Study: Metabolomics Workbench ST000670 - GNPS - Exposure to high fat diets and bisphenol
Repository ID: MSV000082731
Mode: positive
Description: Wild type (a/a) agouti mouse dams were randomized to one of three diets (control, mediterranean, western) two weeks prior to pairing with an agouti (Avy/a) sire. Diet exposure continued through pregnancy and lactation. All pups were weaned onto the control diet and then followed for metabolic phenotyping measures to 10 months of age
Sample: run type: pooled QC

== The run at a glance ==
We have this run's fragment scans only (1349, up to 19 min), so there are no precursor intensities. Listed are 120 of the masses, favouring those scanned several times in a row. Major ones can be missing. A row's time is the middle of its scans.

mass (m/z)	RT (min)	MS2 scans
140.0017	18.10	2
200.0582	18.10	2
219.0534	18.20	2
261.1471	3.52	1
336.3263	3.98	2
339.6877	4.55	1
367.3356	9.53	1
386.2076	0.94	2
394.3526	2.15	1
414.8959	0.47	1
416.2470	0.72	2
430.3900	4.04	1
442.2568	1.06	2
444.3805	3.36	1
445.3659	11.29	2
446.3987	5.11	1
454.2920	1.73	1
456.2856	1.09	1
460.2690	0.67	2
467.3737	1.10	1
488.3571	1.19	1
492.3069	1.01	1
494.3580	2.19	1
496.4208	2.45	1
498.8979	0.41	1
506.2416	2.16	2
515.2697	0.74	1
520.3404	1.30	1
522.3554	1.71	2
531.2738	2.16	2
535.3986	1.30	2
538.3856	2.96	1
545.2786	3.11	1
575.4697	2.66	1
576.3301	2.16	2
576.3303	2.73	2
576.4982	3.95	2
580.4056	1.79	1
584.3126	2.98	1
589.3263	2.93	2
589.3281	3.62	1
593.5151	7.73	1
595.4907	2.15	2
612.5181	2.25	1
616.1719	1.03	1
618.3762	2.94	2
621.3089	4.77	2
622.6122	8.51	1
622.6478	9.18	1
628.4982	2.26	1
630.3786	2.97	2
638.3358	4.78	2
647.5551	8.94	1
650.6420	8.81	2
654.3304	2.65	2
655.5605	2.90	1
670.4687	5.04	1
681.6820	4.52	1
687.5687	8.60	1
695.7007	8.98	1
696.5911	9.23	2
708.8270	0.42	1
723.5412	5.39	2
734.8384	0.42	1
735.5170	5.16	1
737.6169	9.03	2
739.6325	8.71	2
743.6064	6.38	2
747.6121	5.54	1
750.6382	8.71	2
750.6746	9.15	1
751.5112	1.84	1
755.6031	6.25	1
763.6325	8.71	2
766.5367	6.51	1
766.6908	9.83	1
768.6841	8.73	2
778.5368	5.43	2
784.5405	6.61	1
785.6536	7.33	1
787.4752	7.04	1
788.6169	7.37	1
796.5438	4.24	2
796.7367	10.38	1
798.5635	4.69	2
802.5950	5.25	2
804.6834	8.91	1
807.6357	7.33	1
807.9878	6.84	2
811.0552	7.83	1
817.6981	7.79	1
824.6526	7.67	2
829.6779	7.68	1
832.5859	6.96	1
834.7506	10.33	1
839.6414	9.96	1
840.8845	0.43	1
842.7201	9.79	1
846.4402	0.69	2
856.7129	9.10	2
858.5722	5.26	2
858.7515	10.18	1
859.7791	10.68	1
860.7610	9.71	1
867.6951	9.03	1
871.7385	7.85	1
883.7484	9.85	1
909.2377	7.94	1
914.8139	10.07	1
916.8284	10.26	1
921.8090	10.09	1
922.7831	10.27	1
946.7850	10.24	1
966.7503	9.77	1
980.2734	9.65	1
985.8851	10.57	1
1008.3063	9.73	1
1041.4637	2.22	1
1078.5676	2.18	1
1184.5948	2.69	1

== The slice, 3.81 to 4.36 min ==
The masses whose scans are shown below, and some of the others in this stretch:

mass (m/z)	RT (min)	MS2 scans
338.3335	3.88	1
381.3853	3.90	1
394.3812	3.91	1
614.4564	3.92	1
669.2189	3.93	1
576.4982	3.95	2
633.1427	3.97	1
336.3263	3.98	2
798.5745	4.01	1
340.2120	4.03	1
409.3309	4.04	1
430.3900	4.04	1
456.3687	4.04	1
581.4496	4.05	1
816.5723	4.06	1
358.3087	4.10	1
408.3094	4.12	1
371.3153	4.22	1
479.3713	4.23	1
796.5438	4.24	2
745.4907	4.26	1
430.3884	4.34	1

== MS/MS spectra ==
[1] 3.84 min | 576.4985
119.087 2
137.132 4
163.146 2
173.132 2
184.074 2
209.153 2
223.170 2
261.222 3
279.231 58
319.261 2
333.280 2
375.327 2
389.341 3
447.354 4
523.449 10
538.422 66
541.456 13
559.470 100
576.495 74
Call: Tentative composition C36H66NO4+. (p = 0.74).
Structure candidates for C36H62O4 [M+NH4]+, most likely first: 13,14-dipentylhexacosa-9,11,15,17-tetraenedioic acid, CCCCCC(C=CC=CCCCCCCCC(=O)O)C(C=CC=CCCCCCCCC(=O)O)CCCCC 9% | FAHFA 18:2/18:2, CCCCCC=CCC=CCCCCCCCC(=O)OC(C=CCC=CCCCCC)CCCCCCC(=O)O 5% | other 86%
Fragment ions: 576.495 = precursor | 559.470 = C36H63O4+ | 523.449 = C36H59O2+ | 279.231 = C18H31O2+

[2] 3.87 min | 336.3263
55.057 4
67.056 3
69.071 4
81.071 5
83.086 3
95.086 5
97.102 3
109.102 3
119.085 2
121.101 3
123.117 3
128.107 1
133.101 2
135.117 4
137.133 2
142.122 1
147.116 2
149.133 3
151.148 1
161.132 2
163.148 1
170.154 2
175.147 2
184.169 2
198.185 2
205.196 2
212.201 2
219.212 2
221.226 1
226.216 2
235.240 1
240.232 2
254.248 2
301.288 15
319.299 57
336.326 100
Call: The ion is C22H42NO+. (p = 0.99).
Fragment ions: 336.326 = precursor | 319.299 = C22H39O+ | 301.288 = C22H37+ | 149.133 = C11H17+ | 135.117 = C10H15+ | 123.117 = C9H15+ | 121.101 = C9H13+ | 109.102 = C8H13+ | 97.102 = C7H13+ | 95.086 = C7H11+ | 83.086 = C6H11+ | 81.071 = C6H9+

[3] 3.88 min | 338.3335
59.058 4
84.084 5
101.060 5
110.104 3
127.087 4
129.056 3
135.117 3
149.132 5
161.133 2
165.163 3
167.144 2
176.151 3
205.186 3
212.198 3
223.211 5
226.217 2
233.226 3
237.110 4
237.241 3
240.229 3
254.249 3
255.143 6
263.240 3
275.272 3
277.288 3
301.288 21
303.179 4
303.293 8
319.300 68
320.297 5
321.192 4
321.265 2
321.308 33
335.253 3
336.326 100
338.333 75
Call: Neutral losses: NH3 to 321.308.

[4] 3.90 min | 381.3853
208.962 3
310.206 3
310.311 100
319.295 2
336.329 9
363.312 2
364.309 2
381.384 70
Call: Tentative composition C24H49N2O+. A better scan would help confirm this. (p = 0.73).
Fragment ions: 381.384 = precursor | 336.329 = C22H42NO+ | 310.311 = C20H40NO+

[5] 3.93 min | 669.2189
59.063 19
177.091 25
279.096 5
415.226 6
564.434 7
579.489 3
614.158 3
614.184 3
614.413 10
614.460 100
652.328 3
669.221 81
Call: Reads as siloxane background ion. A better scan would help confirm this. (p = 0.93)

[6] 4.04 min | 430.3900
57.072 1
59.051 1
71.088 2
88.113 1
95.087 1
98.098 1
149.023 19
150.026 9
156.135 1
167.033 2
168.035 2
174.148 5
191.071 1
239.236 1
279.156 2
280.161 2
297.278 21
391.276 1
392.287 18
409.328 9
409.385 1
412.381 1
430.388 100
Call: The ion is C25H52NO4+. May be an in-source fragment.

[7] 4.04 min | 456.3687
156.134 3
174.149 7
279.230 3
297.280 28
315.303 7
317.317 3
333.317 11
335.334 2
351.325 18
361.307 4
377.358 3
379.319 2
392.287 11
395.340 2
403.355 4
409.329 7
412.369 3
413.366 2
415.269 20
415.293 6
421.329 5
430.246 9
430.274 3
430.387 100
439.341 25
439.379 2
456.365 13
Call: The ion is C26H50NO5+. A better scan would help confirm this. Much of the strong signal is not assigned to this ion.

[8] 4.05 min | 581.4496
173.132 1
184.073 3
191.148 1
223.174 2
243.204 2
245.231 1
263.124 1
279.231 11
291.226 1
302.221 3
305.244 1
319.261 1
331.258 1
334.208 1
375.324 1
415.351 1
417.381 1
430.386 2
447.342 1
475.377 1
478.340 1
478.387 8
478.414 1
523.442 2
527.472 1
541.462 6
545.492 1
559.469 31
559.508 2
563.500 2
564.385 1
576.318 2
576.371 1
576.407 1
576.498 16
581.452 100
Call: Tentative composition C36H62NaO4+. Another ion of the same compound would help confirm this.

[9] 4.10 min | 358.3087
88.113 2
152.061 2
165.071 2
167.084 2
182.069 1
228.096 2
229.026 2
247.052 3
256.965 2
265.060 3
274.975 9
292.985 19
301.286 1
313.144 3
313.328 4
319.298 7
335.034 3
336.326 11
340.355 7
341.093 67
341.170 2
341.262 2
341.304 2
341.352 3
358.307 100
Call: Tentative composition C22H41NNaO+. Another ion of the same compound would help confirm this.

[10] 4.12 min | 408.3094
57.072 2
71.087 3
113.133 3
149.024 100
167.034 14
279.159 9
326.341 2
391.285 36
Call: Ion C24H42NO4+, likely [M+NH4]+ of C24H38O4; structure open. (p = 0.87). Likely class: Benzene and substituted derivatives.
Fragment ions: 391.285 = C24H39O4+ | 279.159 = C16H23O4+ | 167.034 = C8H7O4+ | 149.024 = C8H5O3+

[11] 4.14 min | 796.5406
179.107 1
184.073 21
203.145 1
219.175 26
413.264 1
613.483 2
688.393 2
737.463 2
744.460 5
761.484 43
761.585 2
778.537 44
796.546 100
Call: Tentatively the lipid PC 34:2;O (C42H80NO9P, [M+Na]+). Another ion of the same compound would help confirm this. (p = 0.55).
Fragment ions: 796.546 = precursor | 778.537 = C42H78NNaO8P+ | 219.175 = C15H23O+

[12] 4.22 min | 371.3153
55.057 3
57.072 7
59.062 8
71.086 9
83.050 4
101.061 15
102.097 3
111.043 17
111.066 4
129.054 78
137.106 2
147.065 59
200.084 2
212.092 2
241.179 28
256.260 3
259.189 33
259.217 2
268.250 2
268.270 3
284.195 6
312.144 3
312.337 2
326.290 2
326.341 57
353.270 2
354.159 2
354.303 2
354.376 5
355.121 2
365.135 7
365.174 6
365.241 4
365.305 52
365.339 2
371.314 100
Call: Ion C22H43O4+, likely [M+H]+ of C22H42O4; structure open. (p = 0.96). Likely class: Fatty Acyls.
Fragment ions: 371.314 = precursor | 259.189 = C14H27O4+ | 241.179 = C14H25O3+ | 147.065 = C6H11O4+ | 129.054 = C6H9O3+ | 111.043 = C6H7O2+ | 101.061 = C5H9O2+ | 83.050 = C5H7O+ | 71.086 = C5H11+

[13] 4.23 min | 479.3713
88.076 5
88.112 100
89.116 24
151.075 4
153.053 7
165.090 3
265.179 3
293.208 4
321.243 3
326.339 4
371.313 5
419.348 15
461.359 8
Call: Tentative composition C29H51O5+. The call may need more than this one scan.

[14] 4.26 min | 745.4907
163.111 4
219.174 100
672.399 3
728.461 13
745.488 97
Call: [M+NH4]+ of C44H61N3O6; best candidate, uncertain: CC(C)(C)c1cc(Cn2c(=O)n(Cc3cc(C(C)(C)C)c(O)c(C(C)(C)C)c3)c(=O)n(Cc3cc(C(C)(C)C)c(O)c(C(C)(C)C)c3)c2=O)ccc1O. (p = 0.67). Likely class: Benzene and substituted derivatives.
Structure candidates for C44H61N3O6 [M+NH4]+, most likely first: CC(C)(C)c1cc(Cn2c(=O)n(Cc3cc(C(C)(C)C)c(O)c(C(C)(C)C)c3)c(=O)n(Cc3cc(C(C)(C)C)c(O)c(C(C)(C)C)c3)c2=O)ccc1O 67% | other 33%
Fragment ions: 745.488 = precursor | 728.461 = C44H62N3O6+ | 219.174 = C15H23O+

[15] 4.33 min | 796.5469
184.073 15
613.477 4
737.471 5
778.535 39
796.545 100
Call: Tentative composition C44H79NO9P+. (p = 0.58).
Fragment ions: 796.545 = precursor | 778.535 = C44H77NO8P+ | 737.471 = C41H70O9P+ | 184.073 = C5H15NO4P+

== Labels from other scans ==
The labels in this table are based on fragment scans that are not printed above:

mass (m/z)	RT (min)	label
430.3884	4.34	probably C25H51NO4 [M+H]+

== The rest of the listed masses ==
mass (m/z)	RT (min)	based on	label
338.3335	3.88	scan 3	not assigned
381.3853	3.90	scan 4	tentatively C24H49N2O+
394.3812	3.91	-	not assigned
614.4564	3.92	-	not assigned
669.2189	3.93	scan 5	probably a siloxane background ion
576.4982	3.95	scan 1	tentatively C36H66NO4+
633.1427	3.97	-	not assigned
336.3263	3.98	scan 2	C22H42NO+
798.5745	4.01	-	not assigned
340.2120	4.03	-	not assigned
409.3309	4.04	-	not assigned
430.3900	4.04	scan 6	probably C25H52NO4+
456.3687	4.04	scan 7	probably C26H50NO5+ (the spectrum may be mixed)
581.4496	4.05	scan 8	tentatively C36H62NaO4+
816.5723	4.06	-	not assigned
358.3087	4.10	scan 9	tentatively C22H41NNaO+
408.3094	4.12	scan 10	probably C24H38O4 [M+NH4]+
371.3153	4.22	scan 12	probably C22H42O4 [M+H]+
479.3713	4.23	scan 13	tentatively C29H51O5+
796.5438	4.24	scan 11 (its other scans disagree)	tentatively PC 34:2;O, C42H80NO9P [M+Na]+
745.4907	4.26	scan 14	tentatively CC(C)(C)c1cc(Cn2c(=O)n(Cc3cc(C(C)(C)C)c(O)c(C(C)(C)C)c3)c(=O)n(Cc3cc(C(C)(C)C)c(O)c(C(C)(C)C)c3)c2=O)ccc1O, C44H61N3O6 [M+NH4]+, usually a lab contaminant